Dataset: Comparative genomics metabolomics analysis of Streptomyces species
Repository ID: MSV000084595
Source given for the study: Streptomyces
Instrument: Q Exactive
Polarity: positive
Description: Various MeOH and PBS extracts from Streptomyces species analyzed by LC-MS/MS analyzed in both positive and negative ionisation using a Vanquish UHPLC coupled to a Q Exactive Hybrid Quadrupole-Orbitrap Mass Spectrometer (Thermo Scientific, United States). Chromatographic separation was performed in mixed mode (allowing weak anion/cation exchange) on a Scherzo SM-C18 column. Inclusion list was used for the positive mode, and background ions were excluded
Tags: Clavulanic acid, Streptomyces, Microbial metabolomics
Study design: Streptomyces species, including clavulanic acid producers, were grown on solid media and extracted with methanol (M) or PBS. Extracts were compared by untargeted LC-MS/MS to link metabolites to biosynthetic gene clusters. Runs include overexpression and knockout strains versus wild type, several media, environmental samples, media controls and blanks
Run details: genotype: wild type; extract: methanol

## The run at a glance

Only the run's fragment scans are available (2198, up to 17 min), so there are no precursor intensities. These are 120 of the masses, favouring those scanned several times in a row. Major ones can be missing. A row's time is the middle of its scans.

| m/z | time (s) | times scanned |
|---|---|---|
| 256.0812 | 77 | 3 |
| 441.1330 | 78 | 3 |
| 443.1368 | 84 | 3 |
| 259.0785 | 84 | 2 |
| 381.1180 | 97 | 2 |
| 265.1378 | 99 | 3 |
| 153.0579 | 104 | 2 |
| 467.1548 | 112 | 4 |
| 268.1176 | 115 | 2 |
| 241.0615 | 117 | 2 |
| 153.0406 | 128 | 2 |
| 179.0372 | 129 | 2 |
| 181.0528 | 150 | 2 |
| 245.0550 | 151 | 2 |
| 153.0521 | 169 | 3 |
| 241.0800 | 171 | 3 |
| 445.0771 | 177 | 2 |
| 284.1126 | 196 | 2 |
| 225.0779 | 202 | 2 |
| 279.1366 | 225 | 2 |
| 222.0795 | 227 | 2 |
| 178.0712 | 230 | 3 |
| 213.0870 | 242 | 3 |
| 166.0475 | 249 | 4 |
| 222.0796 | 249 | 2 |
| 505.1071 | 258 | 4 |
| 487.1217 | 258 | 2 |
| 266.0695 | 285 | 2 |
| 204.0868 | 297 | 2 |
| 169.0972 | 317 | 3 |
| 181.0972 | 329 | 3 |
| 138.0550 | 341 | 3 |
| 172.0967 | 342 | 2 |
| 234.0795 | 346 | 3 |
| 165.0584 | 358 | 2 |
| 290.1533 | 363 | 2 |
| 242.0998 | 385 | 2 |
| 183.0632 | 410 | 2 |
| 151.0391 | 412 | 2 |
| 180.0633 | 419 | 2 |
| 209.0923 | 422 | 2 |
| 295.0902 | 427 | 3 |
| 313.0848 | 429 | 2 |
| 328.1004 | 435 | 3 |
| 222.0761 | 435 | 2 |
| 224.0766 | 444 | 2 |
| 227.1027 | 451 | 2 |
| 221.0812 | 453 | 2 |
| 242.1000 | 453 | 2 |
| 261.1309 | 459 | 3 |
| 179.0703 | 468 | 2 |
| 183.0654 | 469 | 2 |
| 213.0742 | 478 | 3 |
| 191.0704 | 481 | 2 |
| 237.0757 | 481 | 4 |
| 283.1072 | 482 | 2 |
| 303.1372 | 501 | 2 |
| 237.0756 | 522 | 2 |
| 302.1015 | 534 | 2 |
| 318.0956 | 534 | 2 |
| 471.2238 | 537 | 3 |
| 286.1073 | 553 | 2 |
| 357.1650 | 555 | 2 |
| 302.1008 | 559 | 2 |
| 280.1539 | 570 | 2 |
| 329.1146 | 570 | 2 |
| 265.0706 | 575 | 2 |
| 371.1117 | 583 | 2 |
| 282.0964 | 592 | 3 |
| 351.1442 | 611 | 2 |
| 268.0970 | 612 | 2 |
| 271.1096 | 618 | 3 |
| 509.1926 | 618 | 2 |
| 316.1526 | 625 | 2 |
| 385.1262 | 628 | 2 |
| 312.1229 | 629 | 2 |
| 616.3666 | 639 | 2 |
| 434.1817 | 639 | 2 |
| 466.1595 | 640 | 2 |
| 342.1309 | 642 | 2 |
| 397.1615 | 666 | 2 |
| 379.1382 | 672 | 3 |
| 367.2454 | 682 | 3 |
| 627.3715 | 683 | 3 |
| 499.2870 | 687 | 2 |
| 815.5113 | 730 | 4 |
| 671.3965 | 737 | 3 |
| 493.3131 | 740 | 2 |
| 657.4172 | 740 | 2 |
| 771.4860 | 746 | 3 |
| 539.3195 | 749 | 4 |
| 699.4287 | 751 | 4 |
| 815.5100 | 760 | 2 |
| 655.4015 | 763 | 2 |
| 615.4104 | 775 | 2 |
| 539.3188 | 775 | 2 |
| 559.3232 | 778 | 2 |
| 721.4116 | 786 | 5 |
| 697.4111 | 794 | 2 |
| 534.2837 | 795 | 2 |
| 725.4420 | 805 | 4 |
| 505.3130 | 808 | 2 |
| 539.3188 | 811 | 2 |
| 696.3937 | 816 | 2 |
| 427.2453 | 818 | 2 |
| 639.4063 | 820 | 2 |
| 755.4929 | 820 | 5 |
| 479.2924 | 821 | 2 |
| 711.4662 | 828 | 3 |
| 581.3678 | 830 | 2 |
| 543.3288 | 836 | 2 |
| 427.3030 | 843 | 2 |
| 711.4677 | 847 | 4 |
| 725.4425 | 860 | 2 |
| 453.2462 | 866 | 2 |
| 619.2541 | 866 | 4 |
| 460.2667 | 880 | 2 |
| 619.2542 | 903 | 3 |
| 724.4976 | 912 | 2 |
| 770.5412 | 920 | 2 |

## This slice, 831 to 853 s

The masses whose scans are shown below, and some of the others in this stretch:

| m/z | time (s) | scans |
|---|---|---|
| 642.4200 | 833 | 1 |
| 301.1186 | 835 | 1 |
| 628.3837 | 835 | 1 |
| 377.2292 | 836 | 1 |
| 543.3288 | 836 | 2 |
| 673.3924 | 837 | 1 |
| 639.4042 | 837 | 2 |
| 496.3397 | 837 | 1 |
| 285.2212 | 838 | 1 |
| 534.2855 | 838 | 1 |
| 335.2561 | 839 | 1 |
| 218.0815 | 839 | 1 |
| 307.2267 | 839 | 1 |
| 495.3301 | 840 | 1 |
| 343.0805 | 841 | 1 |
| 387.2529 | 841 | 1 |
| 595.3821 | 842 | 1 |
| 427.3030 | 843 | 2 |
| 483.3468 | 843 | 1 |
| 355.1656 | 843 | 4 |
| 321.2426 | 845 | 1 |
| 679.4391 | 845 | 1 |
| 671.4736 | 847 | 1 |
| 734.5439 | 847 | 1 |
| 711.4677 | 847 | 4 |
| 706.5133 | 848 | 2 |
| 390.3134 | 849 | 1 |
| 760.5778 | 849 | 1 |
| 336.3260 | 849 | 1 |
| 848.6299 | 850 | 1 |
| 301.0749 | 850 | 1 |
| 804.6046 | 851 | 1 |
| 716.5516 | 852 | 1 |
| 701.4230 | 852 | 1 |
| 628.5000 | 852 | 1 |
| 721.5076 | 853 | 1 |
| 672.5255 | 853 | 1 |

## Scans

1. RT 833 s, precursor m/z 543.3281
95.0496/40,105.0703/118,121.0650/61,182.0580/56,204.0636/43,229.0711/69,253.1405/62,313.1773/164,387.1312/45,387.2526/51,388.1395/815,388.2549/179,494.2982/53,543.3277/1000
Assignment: Fragments with one fitting formula: 121.0650 C8H9O+, 105.0703 C8H9+. Formula: undetermined. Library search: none.

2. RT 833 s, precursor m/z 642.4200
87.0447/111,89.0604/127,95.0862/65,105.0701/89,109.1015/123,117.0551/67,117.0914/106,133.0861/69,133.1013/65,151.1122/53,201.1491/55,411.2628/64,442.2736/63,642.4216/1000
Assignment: Fragments with one fitting formula: 151.1122 C10H15O+, 133.1013 C10H13+, 133.0861 C6H13O3+, 117.0914 C6H13O2+, 117.0551 C5H9O3+, 109.1015 C8H13+, 105.0701 C8H9+, 95.0862 C7H11+, 89.0604 C4H9O2+, 87.0447 C4H7O2+. Often a marker: 133.0861 (polyethylene glycol unit), 89.0604 (polyethylene glycol unit); isomers are possible. Formula candidates: C34H60NO10+, score 0.34. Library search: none.

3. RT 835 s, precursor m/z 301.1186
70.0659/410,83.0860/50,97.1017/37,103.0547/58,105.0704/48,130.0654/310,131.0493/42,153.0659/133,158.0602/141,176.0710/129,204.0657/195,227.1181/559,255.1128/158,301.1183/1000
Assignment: Likely formula C16H16N2O4 ([M+H]+, ion C16H17N2O4+). Estimated probability 0.93.
Annotated peaks: m/z 301.1183 C16H17N2O4+ precursor; m/z 255.1128 C15H15N2O2+ (CH2O2 lost); m/z 227.1181 C14H15N2O+ (C2H2O3 lost); m/z 204.0657 C11H10NO3+ (C5H7NO lost); m/z 176.0710 C10H10NO2+; m/z 158.0602 C10H8NO+; m/z 153.0659 C7H9N2O2+; m/z 131.0493 C9H7O+; m/z 130.0654 C9H8N+; m/z 105.0704 C8H9+; m/z 103.0547 C8H7+; m/z 83.0860 C6H11+; m/z 70.0659 C4H8N+

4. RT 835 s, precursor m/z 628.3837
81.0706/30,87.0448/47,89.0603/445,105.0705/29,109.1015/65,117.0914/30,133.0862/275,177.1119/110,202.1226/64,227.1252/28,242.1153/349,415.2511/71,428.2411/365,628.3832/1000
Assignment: Fragments with one fitting formula: 133.0862 C6H13O3+, 117.0914 C6H13O2+, 109.1015 C8H13+, 105.0705 C8H9+, 89.0603 C4H9O2+, 87.0448 C4H7O2+, 81.0706 C6H9+. Often a marker: 133.0862 (polyethylene glycol unit), 89.0603 (polyethylene glycol unit); isomers are possible. Formula: undetermined. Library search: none.

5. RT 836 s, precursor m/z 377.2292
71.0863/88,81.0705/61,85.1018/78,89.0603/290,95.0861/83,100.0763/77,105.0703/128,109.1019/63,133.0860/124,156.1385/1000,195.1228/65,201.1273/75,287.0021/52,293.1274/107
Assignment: Fragments with one fitting formula: 156.1385 C9H18NO+, 133.0860 C6H13O3+, 109.1019 C8H13+, 105.0703 C8H9+, 100.0763 C5H10NO+, 95.0861 C7H11+, 89.0603 C4H9O2+, 85.1018 C6H13+, 81.0705 C6H9+. Often a marker: 89.0603 (polyethylene glycol unit); isomers are possible. Formula: undetermined. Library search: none.

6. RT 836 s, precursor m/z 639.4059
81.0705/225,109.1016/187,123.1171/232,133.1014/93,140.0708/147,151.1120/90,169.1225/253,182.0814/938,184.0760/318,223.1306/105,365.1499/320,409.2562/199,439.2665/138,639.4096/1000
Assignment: Fragments with one fitting formula: 169.1225 C10H17O2+, 151.1120 C10H15O+, 140.0708 C7H10NO2+, 133.1014 C10H13+, 123.1171 C9H15+, 109.1016 C8H13+, 81.0705 C6H9+. Formula: undetermined. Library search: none.

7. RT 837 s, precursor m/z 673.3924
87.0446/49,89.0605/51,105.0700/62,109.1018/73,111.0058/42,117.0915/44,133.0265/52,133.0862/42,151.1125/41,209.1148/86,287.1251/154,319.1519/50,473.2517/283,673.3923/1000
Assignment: Likely formula C36H58O10 ([M+Na]+, ion C36H58NaO10+). Estimated probability 0.73.
Annotated peaks: m/z 673.3923 C36H58NaO10+ precursor; m/z 473.2517 C25H38NaO7+; m/z 319.1519 C16H24NaO5+; m/z 209.1148 C10H18NaO3+; m/z 151.1125 C10H15O+; m/z 133.0265 C6H6NaO2+; m/z 117.0915 C6H13O2+; m/z 111.0058 C3H4NaO3+; m/z 109.1018 C8H13+; m/z 105.0700 C8H9+; m/z 87.0446 C4H7O2+

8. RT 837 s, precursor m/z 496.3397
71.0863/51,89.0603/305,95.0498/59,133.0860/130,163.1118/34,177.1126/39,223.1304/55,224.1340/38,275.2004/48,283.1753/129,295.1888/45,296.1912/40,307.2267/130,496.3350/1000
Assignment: Fragments with one fitting formula: 163.1118 C11H15O+, 133.0860 C6H13O3+, 95.0498 C6H7O+, 89.0603 C4H9O2+, 71.0863 C5H11+. Often a marker: 133.0860 (polyethylene glycol unit), 89.0603 (polyethylene glycol unit); isomers are possible. Formula: undetermined. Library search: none.

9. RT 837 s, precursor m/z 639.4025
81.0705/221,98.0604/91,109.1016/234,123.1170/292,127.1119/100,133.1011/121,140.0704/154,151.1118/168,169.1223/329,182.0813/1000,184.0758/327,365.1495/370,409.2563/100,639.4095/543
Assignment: Fragments with one fitting formula: 151.1118 C10H15O+, 133.1011 C10H13+, 127.1119 C8H15O+, 123.1170 C9H15+, 109.1016 C8H13+, 98.0604 C5H8NO+, 81.0705 C6H9+. Formula: undetermined. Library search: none.

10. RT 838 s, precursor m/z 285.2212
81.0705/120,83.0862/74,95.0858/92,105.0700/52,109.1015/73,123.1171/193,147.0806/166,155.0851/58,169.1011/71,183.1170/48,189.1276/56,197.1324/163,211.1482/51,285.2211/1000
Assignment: Likely formula C20H28O ([M+H]+, ion C20H29O+). Estimated probability 0.77. Class: Prenol lipids.
Annotated peaks: m/z 285.2211 C20H29O+ precursor; m/z 211.1482 C16H19+ (C4H10O lost); m/z 197.1324 C15H17+ (C5H12O lost); m/z 189.1276 C13H17O+ (C7H12 lost); m/z 183.1170 C14H15+; m/z 169.1011 C13H13+; m/z 155.0851 C12H11+; m/z 147.0806 C10H11O+; m/z 123.1171 C9H15+; m/z 109.1015 C8H13+; m/z 105.0700 C8H9+; m/z 95.0858 C7H11+; m/z 83.0862 C6H11+; m/z 81.0705 C6H9+
Structure candidates for C20H28O [M+H]+, most likely first: 49% 7-Dehydroabietanone, CC(C)c1ccc2c(c1)C(=O)CC1C(C)(C)CCCC21C; 51% other

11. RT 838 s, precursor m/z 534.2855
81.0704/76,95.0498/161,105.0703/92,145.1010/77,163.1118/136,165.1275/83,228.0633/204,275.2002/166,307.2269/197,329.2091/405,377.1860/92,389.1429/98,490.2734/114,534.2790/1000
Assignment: Fragments with one fitting formula: 165.1275 C11H17O+, 163.1118 C11H15O+, 145.1010 C11H13+, 105.0703 C8H9+, 95.0498 C6H7O+, 81.0704 C6H9+. Formula: undetermined. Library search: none.

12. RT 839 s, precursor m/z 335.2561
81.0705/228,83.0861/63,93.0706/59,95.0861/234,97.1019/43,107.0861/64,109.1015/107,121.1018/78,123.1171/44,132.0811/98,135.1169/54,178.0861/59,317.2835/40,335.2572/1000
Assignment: Fragments with one fitting formula: 135.1169 C10H15+, 132.0811 C9H10N+, 123.1171 C9H15+, 121.1018 C9H13+, 109.1015 C8H13+, 107.0861 C8H11+, 97.1019 C7H13+, 95.0861 C7H11+, 93.0706 C7H9+, 83.0861 C6H11+, 81.0705 C6H9+. Formula: undetermined. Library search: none.

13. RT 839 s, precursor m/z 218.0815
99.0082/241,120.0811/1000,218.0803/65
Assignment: The ion is C12H12NO3+. Estimated probability 1.00.
Annotated peaks: m/z 218.0803 C12H12NO3+ precursor; m/z 120.0811 C8H10N+ (C4H2O3 lost); m/z 99.0082 C4H3O3+

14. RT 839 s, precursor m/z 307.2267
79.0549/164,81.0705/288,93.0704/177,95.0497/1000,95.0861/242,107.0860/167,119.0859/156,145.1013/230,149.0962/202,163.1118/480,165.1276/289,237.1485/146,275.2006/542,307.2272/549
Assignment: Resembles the [M+H-H2O]+ spectrum of FA 18:3;O2 (m/z 293.2111); the precursor differs by +CH2. Ion formula C19H31O3+. Likely change: one more CH2 (methylated form or homolog).
Annotated peaks: m/z 307.2272 C19H31O3+ precursor; m/z 275.2006 C18H27O2+ (CH4O lost); m/z 237.1485 C14H21O3+ (C5H10 lost); m/z 165.1276 C11H17O+; m/z 163.1118 C11H15O+; m/z 149.0962 C10H13O+; m/z 145.1013 C11H13+; m/z 119.0859 C9H11+; m/z 107.0860 C8H11+; m/z 95.0861 C7H11+; m/z 95.0497 C6H7O+; m/z 93.0704 C7H9+; m/z 81.0705 C6H9+; m/z 79.0549 C6H7+

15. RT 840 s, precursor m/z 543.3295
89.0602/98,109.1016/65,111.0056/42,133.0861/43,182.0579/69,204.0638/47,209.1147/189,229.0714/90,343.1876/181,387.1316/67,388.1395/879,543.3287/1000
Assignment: Fragments with one fitting formula: 109.1016 C8H13+, 89.0602 C4H9O2+. Formula: undetermined. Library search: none.

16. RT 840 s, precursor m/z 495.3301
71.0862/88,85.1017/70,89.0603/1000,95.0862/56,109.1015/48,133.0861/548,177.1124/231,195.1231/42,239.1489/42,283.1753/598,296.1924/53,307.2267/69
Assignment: Ion formula probably C26H48NaO7+.
Annotated peaks: m/z 307.2267 C19H31O3+; m/z 283.1753 C12H27O7+; m/z 239.1489 C10H23O6+; m/z 195.1231 C8H19O5+; m/z 109.1015 C8H13+; m/z 95.0862 C7H11+; m/z 85.1017 C6H13+; m/z 71.0862 C5H11+

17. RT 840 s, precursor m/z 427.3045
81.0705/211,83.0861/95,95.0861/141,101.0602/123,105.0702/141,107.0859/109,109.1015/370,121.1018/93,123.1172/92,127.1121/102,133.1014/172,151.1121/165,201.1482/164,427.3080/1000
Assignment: Fragments with one fitting formula: 151.1121 C10H15O+, 133.1014 C10H13+, 127.1121 C8H15O+, 123.1172 C9H15+, 121.1018 C9H13+, 109.1015 C8H13+, 107.0859 C8H11+, 105.0702 C8H9+, 101.0602 C5H9O2+, 95.0861 C7H11+, 83.0861 C6H11+, 81.0705 C6H9+. Formula candidates: C24H43O6+, score 0.23. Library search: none.

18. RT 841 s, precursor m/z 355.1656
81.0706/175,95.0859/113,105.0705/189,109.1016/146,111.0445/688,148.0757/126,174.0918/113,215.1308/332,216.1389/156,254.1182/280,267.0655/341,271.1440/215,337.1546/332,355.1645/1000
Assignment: Likely formula C20H22N2O4 ([M+H]+, ion C20H23N2O4+). A better scan would help confirm this. Estimated probability 0.70.
Annotated peaks: m/z 355.1645 C20H23N2O4+ precursor; m/z 337.1546 C20H21N2O3+ (H2O lost); m/z 271.1440 C16H19N2O2+ (C4H4O2 lost); m/z 267.0655 C16H11O4+ (C4H12N2 lost); m/z 254.1182 C16H16NO2+; m/z 216.1389 C14H18NO+; m/z 215.1308 C14H17NO+•; m/z 174.0918 C11H12NO+; m/z 148.0757 C9H10NO+; m/z 111.0445 C6H7O2+; m/z 109.1016 C8H13+; m/z 105.0705 C8H9+; m/z 95.0859 C7H11+; m/z 81.0706 C6H9+
Structure candidates for C20H22N2O4 [M+H]+, most likely first: 40% Asperorydine H, CNc1cccc2c1C(=O)C1C3C(O)=C(C(C)=O)C(=O)N3C(C)(C)C1C2; 60% other

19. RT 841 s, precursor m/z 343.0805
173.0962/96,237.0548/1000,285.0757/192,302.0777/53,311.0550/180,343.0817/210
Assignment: Precursor loses CH4O to 311.0550. Formula candidates: C18H15O7+, score 0.58. If right, neutral C18H14O7, [M+H]+. Under C18H15O7+: assigned product ions: 311.0550 C17H11O6+, 285.0757 C16H13O5+, 237.0548 C15H9O3+. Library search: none.

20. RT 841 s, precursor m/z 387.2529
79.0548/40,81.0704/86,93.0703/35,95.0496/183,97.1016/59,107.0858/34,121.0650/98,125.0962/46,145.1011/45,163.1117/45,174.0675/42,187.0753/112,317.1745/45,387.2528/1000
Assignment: The ion is C24H35O4+. Estimated probability 0.99.
Annotated peaks: m/z 387.2528 C24H35O4+ precursor; m/z 317.1745 C19H25O4+ (C5H10 lost); m/z 187.0753 C12H11O2+; m/z 174.0675 C11H10O2+•; m/z 163.1117 C11H15O+; m/z 145.1011 C11H13+; m/z 125.0962 C8H13O+; m/z 121.0650 C8H9O+; m/z 107.0858 C8H11+; m/z 97.1016 C7H13+; m/z 95.0496 C6H7O+; m/z 93.0703 C7H9+; m/z 81.0704 C6H9+; m/z 79.0548 C6H7+

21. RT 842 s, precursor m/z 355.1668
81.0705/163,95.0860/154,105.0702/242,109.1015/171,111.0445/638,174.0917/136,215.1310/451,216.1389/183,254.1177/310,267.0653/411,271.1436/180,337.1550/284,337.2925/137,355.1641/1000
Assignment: Fragments with one fitting formula: 111.0445 C6H7O2+, 109.1015 C8H13+, 105.0702 C8H9+, 95.0860 C7H11+, 81.0705 C6H9+. Formula: undetermined. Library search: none.

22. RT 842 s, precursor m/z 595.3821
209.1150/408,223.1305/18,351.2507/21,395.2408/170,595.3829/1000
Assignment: Formula candidates: C31H56NaO9+, score 0.45. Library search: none.

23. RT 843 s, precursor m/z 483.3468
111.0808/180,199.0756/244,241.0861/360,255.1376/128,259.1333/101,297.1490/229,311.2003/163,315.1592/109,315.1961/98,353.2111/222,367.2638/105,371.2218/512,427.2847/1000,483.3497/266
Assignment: The ion is C31H47O4+. Estimated probability 0.99.
Annotated peaks: m/z 483.3497 C31H47O4+ precursor; m/z 427.2847 C27H39O4+ (C4H8 lost); m/z 371.2218 C23H31O4+; m/z 367.2638 C25H35O2+; m/z 353.2111 C23H29O3+; m/z 315.1961 C20H27O3+; m/z 315.1592 C19H23O4+; m/z 311.2003 C21H27O2+; m/z 297.1490 C19H21O3+; m/z 259.1333 C16H19O3+; m/z 241.0861 C15H13O3+; m/z 199.0756 C13H11O2+; m/z 111.0808 C7H11O+

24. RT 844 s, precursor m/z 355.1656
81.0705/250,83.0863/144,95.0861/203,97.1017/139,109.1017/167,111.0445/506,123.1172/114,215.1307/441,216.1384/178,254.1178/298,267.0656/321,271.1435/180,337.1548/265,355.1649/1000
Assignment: Tentatively Asperorydine H, CNc1cccc2c1C(=O)C1C3C(O)=C(C(C)=O)C(=O)N3C(C)(C)C1C2 (C20H22N2O4, [M+H]+). A better scan would help confirm this. Estimated probability 0.52.
Annotated peaks: m/z 355.1649 C20H23N2O4+ precursor; m/z 337.1548 C20H21N2O3+ (H2O lost); m/z 267.0656 C16H11O4+ (C4H12N2 lost); m/z 254.1178 C16H16NO2+; m/z 216.1384 C14H18NO+; m/z 215.1307 C14H17NO+•; m/z 123.1172 C9H15+; m/z 111.0445 C6H7O2+; m/z 109.1017 C8H13+; m/z 97.1017 C7H13+; m/z 95.0861 C7H11+; m/z 83.0863 C6H11+; m/z 81.0705 C6H9+
Structure candidates for C20H22N2O4 [M+H]+, most likely first: 52% Asperorydine H, CNc1cccc2c1C(=O)C1C3C(O)=C(C(C)=O)C(=O)N3C(C)(C)C1C2; 48% other

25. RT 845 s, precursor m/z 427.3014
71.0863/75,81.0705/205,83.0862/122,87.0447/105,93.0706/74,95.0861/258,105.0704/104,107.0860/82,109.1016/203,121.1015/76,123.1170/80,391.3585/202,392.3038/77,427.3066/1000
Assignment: Fragments with one fitting formula: 123.1170 C9H15+, 121.1015 C9H13+, 109.1016 C8H13+, 107.0860 C8H11+, 105.0704 C8H9+, 95.0861 C7H11+, 93.0706 C7H9+, 87.0447 C4H7O2+, 83.0862 C6H11+, 81.0705 C6H9+, 71.0863 C5H11+. Formula: undetermined. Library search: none.

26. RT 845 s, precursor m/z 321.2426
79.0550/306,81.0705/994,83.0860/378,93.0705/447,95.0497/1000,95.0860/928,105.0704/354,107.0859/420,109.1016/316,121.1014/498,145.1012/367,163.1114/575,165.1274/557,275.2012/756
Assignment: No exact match. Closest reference: FA 18:3;O2 ([M+H-H2O]+ 293.2111), shifted by +28.0313 (+C2H4). That gives C20H33O3+. The scaffold is a hypothesis.
Annotated peaks: m/z 275.2012 C18H27O2+ (C2H6O lost); m/z 165.1274 C11H17O+; m/z 163.1114 C11H15O+; m/z 145.1012 C11H13+; m/z 121.1014 C9H13+; m/z 109.1016 C8H13+; m/z 107.0859 C8H11+; m/z 105.0704 C8H9+; m/z 95.0860 C7H11+; m/z 95.0497 C6H7O+; m/z 93.0705 C7H9+; m/z 83.0860 C6H11+; m/z 81.0705 C6H9+; m/z 79.0550 C6H7+

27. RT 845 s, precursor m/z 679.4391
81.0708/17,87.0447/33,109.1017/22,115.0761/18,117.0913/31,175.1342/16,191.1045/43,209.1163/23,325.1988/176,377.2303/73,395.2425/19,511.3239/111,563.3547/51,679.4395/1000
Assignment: Fragments with one fitting formula: 117.0913 C6H13O2+, 115.0761 C6H11O2+, 109.1017 C8H13+, 87.0447 C4H7O2+. Formula: undetermined. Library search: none.

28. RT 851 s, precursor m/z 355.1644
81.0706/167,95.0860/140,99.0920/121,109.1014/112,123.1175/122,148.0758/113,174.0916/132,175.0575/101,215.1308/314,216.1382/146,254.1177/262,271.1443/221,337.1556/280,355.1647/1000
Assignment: Ion formula probably C20H23N2O4+. Estimated probability 0.61.
Annotated peaks: m/z 355.1647 C20H23N2O4+ precursor; m/z 337.1556 C20H21N2O3+ (H2O lost); m/z 271.1443 C16H19N2O2+ (C4H4O2 lost); m/z 254.1177 C16H16NO2+; m/z 216.1382 C14H18NO+; m/z 215.1308 C14H17NO+•; m/z 174.0916 C11H12NO+; m/z 148.0758 C9H10NO+; m/z 123.1175 C9H15+; m/z 109.1014 C8H13+; m/z 99.0920 C5H11N2+; m/z 95.0860 C7H11+; m/z 81.0706 C6H9+

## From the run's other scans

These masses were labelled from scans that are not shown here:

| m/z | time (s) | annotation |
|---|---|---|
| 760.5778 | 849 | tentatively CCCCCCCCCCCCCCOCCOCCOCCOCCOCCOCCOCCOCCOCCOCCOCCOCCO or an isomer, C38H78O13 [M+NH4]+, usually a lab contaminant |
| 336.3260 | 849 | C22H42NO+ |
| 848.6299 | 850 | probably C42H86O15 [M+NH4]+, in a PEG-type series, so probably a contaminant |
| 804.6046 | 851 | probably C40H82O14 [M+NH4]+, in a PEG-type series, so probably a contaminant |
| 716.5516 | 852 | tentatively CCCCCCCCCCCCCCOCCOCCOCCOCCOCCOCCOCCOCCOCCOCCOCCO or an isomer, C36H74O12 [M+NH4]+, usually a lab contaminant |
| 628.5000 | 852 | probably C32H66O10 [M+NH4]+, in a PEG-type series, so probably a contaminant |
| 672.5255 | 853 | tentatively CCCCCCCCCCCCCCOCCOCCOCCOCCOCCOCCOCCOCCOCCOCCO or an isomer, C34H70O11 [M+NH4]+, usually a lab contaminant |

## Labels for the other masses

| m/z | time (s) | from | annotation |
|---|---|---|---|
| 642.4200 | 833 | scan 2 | not assigned |
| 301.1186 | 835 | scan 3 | probably C16H16N2O4 [M+H]+ |
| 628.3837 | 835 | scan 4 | not assigned |
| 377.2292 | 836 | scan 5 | not assigned |
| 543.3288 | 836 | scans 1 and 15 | not assigned |
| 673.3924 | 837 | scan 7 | probably C36H58O10 [M+Na]+ |
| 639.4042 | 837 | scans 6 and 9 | not assigned |
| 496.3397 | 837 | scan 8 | not assigned |
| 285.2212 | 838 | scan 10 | probably C20H28O [M+H]+ |
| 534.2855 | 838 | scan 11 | not assigned |
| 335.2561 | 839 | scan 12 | not assigned |
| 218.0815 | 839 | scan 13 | C12H12NO3+ |
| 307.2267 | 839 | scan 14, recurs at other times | C19H31O3+ (perhaps background, or a peak's tail) |
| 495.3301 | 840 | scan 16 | tentatively C26H48NaO7+ |
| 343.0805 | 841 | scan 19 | not assigned |
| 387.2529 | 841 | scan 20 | C24H35O4+ |
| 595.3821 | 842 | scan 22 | not assigned |
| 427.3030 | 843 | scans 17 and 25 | not assigned |
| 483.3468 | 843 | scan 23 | C31H47O4+ |
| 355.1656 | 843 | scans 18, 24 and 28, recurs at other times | tentatively Asperorydine H, C20H22N2O4 [M+H]+ (perhaps background, or a peak's tail) |
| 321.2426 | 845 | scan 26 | C20H33O3+ |
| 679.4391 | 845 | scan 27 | not assigned |
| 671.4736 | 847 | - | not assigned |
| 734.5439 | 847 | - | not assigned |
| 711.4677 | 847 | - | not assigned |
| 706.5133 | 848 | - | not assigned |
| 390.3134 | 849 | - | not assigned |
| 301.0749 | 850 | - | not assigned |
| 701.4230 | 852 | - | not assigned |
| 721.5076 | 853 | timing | probably [M+Na]+ of the molecule that gives 716.5516 (C36H74O12), usually a lab contaminant |

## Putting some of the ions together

- At 852 s, 2 masses probably come from one molecule, tentatively CCCCCCCCCCCCCCOCCOCCOCCOCCOCCOCCOCCOCCOCCOCCOCCO or an isomer (C36H74O12), usually a lab contaminant: 716.5516 [M+NH4]+ and 721.5076 [M+Na]+.